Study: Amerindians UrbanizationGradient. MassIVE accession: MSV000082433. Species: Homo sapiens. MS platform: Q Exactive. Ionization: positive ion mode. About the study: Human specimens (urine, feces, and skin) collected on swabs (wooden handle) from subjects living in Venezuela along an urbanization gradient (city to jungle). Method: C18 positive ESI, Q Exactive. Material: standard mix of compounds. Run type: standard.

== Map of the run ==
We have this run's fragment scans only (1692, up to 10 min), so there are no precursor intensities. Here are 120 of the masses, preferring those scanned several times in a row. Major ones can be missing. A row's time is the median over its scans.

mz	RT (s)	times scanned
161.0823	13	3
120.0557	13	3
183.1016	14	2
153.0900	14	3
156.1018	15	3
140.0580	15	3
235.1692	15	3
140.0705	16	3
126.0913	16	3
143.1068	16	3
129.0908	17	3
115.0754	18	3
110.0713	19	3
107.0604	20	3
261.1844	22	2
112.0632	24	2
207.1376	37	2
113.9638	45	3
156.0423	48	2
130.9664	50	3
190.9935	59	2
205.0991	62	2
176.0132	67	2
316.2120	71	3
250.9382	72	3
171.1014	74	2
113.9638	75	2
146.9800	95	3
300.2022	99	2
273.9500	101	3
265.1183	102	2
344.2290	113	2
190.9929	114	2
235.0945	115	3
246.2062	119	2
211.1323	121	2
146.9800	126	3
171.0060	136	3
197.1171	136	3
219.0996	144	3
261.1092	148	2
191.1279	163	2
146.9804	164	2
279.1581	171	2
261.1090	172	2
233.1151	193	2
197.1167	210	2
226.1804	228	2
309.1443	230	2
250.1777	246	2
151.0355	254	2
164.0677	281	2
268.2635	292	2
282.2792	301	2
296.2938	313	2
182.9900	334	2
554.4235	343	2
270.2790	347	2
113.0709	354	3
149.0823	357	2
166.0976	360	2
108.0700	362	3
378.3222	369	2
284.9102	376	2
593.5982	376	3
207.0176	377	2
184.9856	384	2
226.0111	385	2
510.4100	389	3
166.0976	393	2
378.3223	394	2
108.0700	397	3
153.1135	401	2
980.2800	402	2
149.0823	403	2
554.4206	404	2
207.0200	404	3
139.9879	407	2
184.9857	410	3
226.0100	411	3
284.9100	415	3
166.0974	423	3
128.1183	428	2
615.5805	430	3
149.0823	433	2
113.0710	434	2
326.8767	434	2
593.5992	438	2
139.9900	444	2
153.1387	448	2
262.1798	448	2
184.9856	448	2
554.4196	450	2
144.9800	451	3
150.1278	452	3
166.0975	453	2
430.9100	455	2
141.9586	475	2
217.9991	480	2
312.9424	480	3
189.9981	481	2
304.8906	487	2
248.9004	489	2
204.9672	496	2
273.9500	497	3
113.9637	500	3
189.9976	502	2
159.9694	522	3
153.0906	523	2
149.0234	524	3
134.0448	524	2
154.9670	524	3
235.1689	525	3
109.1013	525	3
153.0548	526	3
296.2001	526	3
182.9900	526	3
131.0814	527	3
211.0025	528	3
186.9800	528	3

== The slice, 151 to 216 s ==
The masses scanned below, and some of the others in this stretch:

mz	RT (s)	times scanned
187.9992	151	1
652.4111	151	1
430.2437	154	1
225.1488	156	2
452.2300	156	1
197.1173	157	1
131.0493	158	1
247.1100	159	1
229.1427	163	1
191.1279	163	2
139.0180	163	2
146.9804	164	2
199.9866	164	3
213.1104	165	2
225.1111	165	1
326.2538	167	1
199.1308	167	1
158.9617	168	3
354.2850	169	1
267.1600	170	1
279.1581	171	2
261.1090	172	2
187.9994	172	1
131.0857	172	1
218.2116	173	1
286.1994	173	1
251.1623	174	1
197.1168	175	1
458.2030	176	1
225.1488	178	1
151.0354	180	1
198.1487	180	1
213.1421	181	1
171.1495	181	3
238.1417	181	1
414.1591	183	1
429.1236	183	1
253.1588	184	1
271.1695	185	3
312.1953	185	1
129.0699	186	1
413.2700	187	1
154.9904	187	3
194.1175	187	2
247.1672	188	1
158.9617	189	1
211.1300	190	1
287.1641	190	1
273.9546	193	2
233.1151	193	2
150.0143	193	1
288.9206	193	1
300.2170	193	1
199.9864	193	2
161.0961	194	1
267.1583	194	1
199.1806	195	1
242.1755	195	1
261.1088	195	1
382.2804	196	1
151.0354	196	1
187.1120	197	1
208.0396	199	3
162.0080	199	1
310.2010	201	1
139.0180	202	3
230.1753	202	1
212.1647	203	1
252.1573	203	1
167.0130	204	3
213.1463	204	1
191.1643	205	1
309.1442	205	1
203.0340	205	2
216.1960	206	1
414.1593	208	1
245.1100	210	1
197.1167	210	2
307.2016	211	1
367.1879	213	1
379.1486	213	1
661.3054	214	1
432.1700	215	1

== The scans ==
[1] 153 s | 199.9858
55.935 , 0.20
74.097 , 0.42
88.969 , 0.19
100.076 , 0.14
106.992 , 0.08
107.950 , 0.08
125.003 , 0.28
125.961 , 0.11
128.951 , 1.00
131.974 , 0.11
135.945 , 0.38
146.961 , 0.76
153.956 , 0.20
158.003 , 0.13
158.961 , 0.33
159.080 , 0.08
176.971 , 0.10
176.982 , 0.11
Likely inorganic or metal-containing ion. Estimated probability 0.80.

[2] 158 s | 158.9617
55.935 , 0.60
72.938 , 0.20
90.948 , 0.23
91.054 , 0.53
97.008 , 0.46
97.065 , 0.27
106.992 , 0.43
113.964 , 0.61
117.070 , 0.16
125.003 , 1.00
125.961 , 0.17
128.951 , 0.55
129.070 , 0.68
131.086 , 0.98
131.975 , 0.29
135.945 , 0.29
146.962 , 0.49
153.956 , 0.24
Likely salt cluster ion. Estimated probability 0.97.

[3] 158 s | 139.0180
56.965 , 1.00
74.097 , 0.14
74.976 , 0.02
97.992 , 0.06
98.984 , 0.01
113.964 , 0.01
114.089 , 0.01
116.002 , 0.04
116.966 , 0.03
Likely inorganic or metal-containing ion. Estimated probability 0.80.

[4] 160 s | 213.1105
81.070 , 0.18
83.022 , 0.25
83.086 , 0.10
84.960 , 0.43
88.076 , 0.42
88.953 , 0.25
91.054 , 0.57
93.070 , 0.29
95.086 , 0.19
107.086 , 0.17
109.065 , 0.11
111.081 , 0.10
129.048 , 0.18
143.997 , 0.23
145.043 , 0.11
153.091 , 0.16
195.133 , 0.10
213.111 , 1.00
Tentative composition C9H18NaO4+. This spectrum alone may not be enough to confirm it. Estimated probability 0.74.
Fragment ions: 81.070 = C6H9+; 83.086 = C6H11+ (loss of C3H7NaO4); 91.054 = C7H7+; 93.070 = C7H9+; 95.086 = C7H11+; 107.086 = C8H11+; 109.065 = C7H9O+; 111.081 = C7H11O+; 153.091 = C9H13O2+; 213.111 = C9H18NaO4+ (precursor)

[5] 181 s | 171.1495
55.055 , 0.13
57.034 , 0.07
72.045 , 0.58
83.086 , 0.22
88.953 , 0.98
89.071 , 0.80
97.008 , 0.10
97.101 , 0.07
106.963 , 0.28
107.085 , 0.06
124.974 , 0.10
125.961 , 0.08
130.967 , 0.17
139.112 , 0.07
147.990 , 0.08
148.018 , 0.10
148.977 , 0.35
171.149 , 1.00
Likely formula C9H18N2O ([M+H]+, ion C9H19N2O+).

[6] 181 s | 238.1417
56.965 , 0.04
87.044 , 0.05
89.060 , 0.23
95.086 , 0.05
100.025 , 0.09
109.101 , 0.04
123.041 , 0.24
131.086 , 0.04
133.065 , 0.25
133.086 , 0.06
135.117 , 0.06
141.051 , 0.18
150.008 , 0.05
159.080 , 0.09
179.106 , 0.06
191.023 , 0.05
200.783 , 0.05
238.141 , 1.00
Likely formula C11H21NO3 ([M+Na]+, ion C11H21NNaO3+). Another ion of the same compound would help confirm this. Estimated probability 0.93.
Fragment ions: 87.044 = C4H7O2+ (loss of C7H14NNaO); 95.086 = C7H11+ (loss of C4H10NNaO3); 109.101 = C8H13+ (loss of C3H8NNaO3); 131.086 = C10H11+; 133.065 = C9H9O+; 135.117 = C10H15+; 179.106 = C11H15O2+; 238.141 = C11H21NNaO3+ (precursor)

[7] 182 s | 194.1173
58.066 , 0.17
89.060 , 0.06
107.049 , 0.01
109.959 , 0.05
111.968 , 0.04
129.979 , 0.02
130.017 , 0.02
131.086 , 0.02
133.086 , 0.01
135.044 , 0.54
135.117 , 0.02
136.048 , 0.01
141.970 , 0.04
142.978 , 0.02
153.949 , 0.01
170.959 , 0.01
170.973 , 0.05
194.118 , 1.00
Tentatively (4-carboxyphenyl)methyl-trimethylazanium, C[N+](C)(C)Cc1ccc(C(=O)O)cc1 (C11H16NO2, [M]+). Estimated probability 0.54.
Fragment ions: 58.066 = C3H8N+ (loss of C8H8O2); 135.044 = C8H7O2+ (loss of C3H9N); 194.118 = C11H16NO2+ (precursor)
Structure candidates for C11H16NO2 [M]+, most likely first: (4-carboxyphenyl)methyl-trimethylazanium, C[N+](C)(C)Cc1ccc(C(=O)O)cc1, p=0.54; (3-carboxyphenyl)methyl-trimethylazanium, C[N+](C)(C)Cc1cccc(C(=O)O)c1, p=0.06; none of these, p=0.40

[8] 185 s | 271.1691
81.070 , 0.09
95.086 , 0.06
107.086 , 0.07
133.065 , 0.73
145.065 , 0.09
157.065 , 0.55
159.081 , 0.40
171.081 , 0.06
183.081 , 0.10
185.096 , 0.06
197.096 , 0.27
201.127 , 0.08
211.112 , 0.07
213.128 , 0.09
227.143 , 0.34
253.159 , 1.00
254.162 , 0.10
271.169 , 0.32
Likely Estrone, CC12CCC3c4ccc(O)cc4CCC3C1CCC2=O or a close isomer (C18H22O2, [M+H]+). Estimated probability 0.81.
Fragment ions: 81.070 = C6H9+ (loss of C12H14O2); 95.086 = C7H11+ (loss of C11H12O2); 107.086 = C8H11+ (loss of C10H12O2); 133.065 = C9H9O+ (loss of C9H14O); 145.065 = C10H9O+ (loss of C8H14O); 157.065 = C11H9O+ (loss of C7H14O); 159.081 = C11H11O+ (loss of C7H12O); 171.081 = C12H11O+ (loss of C6H12O); 183.081 = C13H11O+ (loss of C5H12O); 185.096 = C13H13O+ (loss of C5H10O); 197.096 = C14H13O+ (loss of C4H10O); 201.127 = C14H17O+ (loss of C4H6O); 211.112 = C15H15O+ (loss of C3H8O); 213.128 = C15H17O+ (loss of C3H6O); 227.143 = C16H19O+ (loss of C2H4O); 253.159 = C18H21O+ (loss of H2O); 271.169 = C18H23O2+ (precursor)
Structure candidates for C18H22O2 [M+H]+, most likely first: Estrone, CC12CCC3c4ccc(O)cc4CCC3C1CCC2=O, p=0.26; CC12CCC(=O)C1C1CCc3cc(O)ccc3C1CC2, p=0.05; CC12CCC3c4ccc(O)cc4CCC3C1CC(=O)C2, p=0.03; CC12CCC3c4ccc(O)cc4CCC3C1CC1OC12, p=0.03; none of these, p=0.63

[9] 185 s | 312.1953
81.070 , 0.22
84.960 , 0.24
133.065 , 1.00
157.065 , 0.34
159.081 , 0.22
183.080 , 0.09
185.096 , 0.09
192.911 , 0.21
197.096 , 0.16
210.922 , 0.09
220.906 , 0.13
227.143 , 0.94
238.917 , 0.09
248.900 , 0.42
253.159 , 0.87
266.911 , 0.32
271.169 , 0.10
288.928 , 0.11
Small ions: 81.070 C6H9+. Formula candidates: C20H26NO2+, score 0.36.

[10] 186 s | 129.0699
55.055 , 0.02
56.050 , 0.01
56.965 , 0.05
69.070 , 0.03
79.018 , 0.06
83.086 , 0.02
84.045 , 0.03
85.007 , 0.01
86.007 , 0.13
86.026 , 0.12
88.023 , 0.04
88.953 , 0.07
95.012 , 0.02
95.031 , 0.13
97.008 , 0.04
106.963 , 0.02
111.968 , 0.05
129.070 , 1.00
Tentative composition C10H9+.

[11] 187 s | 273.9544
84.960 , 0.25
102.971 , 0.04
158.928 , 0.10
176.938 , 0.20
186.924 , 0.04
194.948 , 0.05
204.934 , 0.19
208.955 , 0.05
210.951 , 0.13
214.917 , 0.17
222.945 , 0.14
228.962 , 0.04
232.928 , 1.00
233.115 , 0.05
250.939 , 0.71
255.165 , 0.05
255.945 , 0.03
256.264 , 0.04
Likely inorganic or metal-containing ion. Estimated probability 0.80.

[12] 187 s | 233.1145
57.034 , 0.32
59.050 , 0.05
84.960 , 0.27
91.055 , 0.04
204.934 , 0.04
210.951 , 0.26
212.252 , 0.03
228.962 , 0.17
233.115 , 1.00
Likely inorganic or metal-containing ion. Estimated probability 0.80.

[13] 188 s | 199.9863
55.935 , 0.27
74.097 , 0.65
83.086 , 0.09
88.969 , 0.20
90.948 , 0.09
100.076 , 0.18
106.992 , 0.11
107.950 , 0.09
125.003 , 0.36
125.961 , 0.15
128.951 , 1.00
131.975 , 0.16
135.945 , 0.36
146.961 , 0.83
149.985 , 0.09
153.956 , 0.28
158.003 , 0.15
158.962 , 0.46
Likely inorganic or metal-containing ion. Estimated probability 0.80.

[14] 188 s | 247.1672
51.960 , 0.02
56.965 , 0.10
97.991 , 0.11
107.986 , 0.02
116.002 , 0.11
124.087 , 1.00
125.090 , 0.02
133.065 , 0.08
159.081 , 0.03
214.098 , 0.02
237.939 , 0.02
Tentative composition C12H19N6+. This scan alone may not settle the call. Estimated probability 0.61.
Fragment ions: 124.087 = C6H10N3+ (loss of C6H9N3)

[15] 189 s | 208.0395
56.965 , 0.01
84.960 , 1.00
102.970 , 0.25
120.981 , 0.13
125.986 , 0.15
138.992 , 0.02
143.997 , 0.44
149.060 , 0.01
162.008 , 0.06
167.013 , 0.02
Likely calcium adduct ion: CaC7H10N3O2+. Estimated probability 0.80.

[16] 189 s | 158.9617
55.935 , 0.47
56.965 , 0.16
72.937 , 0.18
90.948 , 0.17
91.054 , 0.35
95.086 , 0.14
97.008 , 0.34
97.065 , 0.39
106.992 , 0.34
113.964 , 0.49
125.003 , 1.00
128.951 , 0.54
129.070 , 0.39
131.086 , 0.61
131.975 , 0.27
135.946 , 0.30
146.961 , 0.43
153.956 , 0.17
Likely salt cluster ion. Estimated probability 0.97.

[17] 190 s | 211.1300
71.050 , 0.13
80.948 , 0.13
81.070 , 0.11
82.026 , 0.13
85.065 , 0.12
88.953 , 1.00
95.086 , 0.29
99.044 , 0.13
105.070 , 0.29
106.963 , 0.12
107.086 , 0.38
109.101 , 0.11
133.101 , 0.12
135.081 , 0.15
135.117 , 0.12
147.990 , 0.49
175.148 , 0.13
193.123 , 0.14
Tentative composition C10H20NaO3+. This spectrum alone may not be enough to confirm it.

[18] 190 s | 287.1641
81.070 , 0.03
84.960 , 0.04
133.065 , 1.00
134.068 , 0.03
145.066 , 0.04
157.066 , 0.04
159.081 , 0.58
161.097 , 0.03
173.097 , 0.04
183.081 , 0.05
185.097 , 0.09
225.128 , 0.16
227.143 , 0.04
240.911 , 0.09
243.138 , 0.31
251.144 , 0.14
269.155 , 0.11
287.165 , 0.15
Likely formula C18H22O3 ([M+H]+, ion C18H23O3+). Estimated probability 0.83.
Fragment ions: 133.065 = C9H9O+ (loss of C9H14O2); 157.066 = C11H9O+ (loss of C7H14O2); 159.081 = C11H11O+ (loss of C7H12O2); 183.081 = C13H11O+ (loss of C5H12O2); 185.097 = C13H13O+ (loss of C5H10O2); 225.128 = C16H17O+ (loss of C2H6O2); 243.138 = C16H19O2+ (loss of C2H4O); 251.144 = C18H19O+ (loss of 2 H2O); 269.155 = C18H21O2+ (loss of H2O); 287.165 = C18H23O3+ (precursor)
Structure candidates for C18H22O3 [M+H]+, most likely first: 16alpha-hydroxyestrone, CC12CCC3c4ccc(O)cc4CCC3C1CC(=O)C2O, p=0.17; Estrolactone, CC12CCC3c4ccc(O)cc4CCC3C1CCC(=O)O2, p=0.10; CC12CCC3c4ccc(O)cc4CCC3C1CC(=O)OC2, p=0.08; CC12CCC(=O)OC1CCC2C1CCc2cc(O)ccc21, p=0.07; 15alpha-hydroxyestrone, CC12CCC3c4ccc(O)cc4CCC3C1C(O)CC2=O, p=0.05; none of these, p=0.53

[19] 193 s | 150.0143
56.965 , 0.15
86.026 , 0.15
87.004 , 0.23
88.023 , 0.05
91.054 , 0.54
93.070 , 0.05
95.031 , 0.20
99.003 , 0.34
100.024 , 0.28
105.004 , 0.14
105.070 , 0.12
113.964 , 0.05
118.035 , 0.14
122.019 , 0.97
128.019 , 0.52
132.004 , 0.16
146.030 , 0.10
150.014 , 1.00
Losses from the precursor: H2O to 132.004, CO to 122.019.

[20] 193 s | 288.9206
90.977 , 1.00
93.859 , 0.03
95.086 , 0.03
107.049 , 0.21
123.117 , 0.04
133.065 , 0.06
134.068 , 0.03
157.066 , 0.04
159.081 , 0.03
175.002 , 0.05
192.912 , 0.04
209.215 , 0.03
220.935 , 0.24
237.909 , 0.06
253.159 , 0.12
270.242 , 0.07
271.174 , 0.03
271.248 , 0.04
Likely inorganic or metal-containing ion. This scan alone may not settle the call. Estimated probability 0.78.

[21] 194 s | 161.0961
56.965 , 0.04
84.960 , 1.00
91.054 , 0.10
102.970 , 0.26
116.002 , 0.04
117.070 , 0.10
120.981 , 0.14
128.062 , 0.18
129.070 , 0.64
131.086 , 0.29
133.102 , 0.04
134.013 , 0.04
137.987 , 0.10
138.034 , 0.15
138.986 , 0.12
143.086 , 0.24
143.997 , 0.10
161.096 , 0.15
Composition C11H13O+; not identified further. Some main peaks are unassigned, so the spectrum may be mixed.

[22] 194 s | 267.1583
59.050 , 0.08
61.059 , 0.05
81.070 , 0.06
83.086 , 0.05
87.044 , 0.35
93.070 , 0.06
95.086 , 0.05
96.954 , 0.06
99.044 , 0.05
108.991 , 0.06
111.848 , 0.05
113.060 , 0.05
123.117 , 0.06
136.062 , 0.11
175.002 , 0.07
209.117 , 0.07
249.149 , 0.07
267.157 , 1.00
Losses from the precursor: H2O to 249.149. Small ions: 136.062 C5H6N5+, 123.117 C9H15+, 113.060 C6H9O2+, 99.044 C5H7O2+, 95.086 C7H11+, 93.070 C7H9+, 87.044 C4H7O2+, 83.086 C6H11+, 81.070 C6H9+. Often a marker: 136.062 (protonated adenine); isomers are possible.

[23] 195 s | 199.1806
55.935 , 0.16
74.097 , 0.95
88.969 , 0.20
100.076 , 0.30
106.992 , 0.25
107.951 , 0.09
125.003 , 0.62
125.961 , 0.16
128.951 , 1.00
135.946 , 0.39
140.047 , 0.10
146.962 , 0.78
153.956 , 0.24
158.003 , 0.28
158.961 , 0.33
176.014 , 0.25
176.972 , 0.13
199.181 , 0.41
Composition C11H23N2O+; not identified further. Another ion of the same compound would help confirm this. Some main peaks are unassigned, so the spectrum may be mixed.

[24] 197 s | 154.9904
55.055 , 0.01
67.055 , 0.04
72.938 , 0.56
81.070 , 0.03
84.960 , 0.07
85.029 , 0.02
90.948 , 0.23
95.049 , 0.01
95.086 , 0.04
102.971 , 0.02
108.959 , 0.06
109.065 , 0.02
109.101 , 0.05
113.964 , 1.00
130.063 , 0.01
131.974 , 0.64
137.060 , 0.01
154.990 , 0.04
Likely inorganic or metal-containing ion. Estimated probability 0.80.

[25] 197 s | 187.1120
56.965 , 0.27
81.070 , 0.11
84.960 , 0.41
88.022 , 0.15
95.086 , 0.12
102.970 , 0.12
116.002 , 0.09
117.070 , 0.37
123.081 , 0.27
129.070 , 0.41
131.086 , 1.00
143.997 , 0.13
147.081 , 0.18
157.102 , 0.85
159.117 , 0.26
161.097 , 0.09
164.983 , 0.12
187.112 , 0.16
Tentative composition C13H15O+. Estimated probability 0.77.
Fragment ions: 81.070 = C6H9+ (loss of C7H6O); 95.086 = C7H11+ (loss of C6H4O); 117.070 = C9H9+ (loss of C4H6O); 123.081 = C8H11O+ (loss of C5H4); 129.070 = C10H9+ (loss of C3H6O); 131.086 = C10H11+ (loss of C3H4O); 147.081 = C10H11O+ (loss of C3H4); 157.102 = C12H13+ (loss of CH2O); 159.117 = C12H15+ (loss of CO); 161.097 = C11H13O+ (loss of C2H2); 187.112 = C13H15O+ (precursor)

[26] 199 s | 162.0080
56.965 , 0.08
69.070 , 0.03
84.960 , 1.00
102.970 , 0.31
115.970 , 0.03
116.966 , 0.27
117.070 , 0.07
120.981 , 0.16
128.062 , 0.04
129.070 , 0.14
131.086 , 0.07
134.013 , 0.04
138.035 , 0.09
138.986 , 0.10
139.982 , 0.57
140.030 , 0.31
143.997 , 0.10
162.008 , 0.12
Likely inorganic or metal-containing ion. Estimated probability 0.80.

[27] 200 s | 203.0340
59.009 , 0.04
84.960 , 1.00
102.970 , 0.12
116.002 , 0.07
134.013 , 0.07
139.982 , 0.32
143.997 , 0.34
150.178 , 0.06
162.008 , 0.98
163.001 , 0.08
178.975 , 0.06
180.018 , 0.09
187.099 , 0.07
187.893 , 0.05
Likely calcium adduct ion: CaC5H11N2O4+. Estimated probability 0.66.

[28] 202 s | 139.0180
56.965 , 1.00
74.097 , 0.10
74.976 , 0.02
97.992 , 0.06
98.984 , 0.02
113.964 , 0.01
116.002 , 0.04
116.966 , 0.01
Likely inorganic or metal-containing ion. Estimated probability 0.80.

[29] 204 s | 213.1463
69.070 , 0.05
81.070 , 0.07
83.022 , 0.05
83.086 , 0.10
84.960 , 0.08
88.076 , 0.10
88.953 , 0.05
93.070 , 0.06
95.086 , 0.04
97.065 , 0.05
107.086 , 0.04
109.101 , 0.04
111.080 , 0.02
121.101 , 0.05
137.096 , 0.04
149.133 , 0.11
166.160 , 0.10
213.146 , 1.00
Small ions: 137.096 C9H13O+.

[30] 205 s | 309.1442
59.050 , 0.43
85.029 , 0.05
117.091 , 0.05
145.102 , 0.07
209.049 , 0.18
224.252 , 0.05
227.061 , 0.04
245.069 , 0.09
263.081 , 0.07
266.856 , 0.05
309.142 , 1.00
Small ions: 145.102 C11H13+, 117.091 C6H13O2+, 85.029 C4H5O2+, 59.050 C3H7O+.

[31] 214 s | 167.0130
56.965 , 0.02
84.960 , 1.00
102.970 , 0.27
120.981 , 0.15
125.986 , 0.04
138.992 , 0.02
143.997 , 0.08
Likely inorganic or metal-containing ion. Estimated probability 0.80.

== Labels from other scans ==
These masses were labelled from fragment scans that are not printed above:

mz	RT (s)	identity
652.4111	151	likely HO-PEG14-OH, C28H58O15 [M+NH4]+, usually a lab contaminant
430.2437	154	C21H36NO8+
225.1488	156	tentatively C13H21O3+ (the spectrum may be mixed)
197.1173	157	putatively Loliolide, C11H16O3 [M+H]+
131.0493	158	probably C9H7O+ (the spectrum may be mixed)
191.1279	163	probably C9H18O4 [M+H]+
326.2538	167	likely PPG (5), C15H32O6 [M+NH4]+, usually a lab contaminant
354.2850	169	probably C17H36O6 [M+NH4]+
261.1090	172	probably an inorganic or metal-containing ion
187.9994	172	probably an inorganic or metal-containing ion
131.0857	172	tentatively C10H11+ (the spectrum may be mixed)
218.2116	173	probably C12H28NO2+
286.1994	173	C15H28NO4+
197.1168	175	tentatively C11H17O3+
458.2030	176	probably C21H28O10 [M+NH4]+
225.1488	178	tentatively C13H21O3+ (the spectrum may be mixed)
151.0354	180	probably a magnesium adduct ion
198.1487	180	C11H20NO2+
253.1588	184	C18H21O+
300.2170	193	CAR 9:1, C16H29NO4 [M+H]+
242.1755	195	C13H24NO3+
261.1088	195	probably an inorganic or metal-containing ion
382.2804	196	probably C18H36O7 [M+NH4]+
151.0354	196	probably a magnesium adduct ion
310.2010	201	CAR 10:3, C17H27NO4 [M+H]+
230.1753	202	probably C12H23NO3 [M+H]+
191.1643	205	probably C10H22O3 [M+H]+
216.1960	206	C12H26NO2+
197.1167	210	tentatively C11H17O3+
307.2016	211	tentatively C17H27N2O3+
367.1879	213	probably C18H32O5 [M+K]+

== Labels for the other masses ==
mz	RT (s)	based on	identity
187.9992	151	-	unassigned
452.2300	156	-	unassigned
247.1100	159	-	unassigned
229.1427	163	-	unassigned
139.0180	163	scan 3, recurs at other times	probably an inorganic or metal-containing ion (perhaps background, or a peak's tail)
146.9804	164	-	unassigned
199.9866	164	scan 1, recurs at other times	probably an inorganic or metal-containing ion (perhaps background, or a peak's tail)
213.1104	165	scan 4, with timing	probably [M+Na]+ of the molecule that gives 191.1279 (C9H18O4)
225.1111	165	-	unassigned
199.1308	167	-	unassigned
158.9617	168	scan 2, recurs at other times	probably a salt cluster ion (perhaps background, or a peak's tail)
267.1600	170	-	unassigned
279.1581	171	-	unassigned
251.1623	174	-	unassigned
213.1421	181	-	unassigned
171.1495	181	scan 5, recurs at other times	probably C9H18N2O [M+H]+ (perhaps background, or a peak's tail)
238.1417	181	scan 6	probably C11H21NO3 [M+Na]+
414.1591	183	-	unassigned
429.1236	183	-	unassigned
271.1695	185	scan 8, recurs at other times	likely Estrone or an isomer, C18H22O2 [M+H]+ (perhaps background, or a peak's tail)
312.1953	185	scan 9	unassigned
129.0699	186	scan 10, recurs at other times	tentatively C10H9+ (perhaps background, or a peak's tail)
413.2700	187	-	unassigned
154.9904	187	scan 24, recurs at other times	probably an inorganic or metal-containing ion (perhaps background, or a peak's tail)
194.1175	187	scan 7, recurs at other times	tentatively (4-carboxyphenyl)methyl-trimethylazanium, C11H16NO2 [M]+, usually a lab contaminant (perhaps background, or a peak's tail)
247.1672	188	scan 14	tentatively C12H19N6+
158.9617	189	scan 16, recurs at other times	probably a salt cluster ion (perhaps background, or a peak's tail)
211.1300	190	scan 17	tentatively C10H20NaO3+
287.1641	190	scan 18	probably C18H22O3 [M+H]+
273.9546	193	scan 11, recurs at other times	probably an inorganic or metal-containing ion (perhaps background, or a peak's tail)
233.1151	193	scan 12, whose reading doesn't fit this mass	unassigned
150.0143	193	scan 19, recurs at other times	unassigned (perhaps background, or a peak's tail)
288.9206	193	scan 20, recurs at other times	probably an inorganic or metal-containing ion (perhaps background, or a peak's tail)
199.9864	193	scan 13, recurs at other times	probably an inorganic or metal-containing ion (perhaps background, or a peak's tail)
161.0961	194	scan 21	probably C11H13O+ (the spectrum may be mixed)
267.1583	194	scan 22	unassigned
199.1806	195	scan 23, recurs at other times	probably C11H23N2O+ (the spectrum may be mixed) (perhaps background, or a peak's tail)
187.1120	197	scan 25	tentatively C13H15O+
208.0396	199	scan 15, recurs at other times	probably a calcium adduct ion (perhaps background, or a peak's tail)
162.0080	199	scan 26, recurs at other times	probably an inorganic or metal-containing ion (perhaps background, or a peak's tail)
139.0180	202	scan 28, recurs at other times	probably an inorganic or metal-containing ion (perhaps background, or a peak's tail)
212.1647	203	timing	probably [M+H-H2O]+ of the molecule that gives 230.1753 (C12H23NO3)
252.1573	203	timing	probably [M+Na]+ of the molecule that gives 230.1753 (C12H23NO3)
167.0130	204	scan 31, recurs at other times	probably an inorganic or metal-containing ion (perhaps background, or a peak's tail)
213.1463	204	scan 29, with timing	probably [M+Na]+ of the molecule that gives 191.1643 (C10H22O3)
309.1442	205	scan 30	unassigned
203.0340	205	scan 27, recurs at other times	probably a calcium adduct ion (perhaps background, or a peak's tail)
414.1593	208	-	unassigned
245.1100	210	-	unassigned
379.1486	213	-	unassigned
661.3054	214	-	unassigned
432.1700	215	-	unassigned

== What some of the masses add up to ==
- At 163 s, 2 masses probably come from one molecule, C9H18O4: 191.1279 [M+H]+ and 213.1104 [M+Na]+.
- At 202 s, 3 masses probably come from one molecule, C12H23NO3: 230.1753 [M+H]+, 252.1573 [M+Na]+ and 212.1647 [M+H-H2O]+.
- At 205 s, 2 masses probably come from one molecule, C10H22O3: 191.1643 [M+H]+ and 213.1463 [M+Na]+.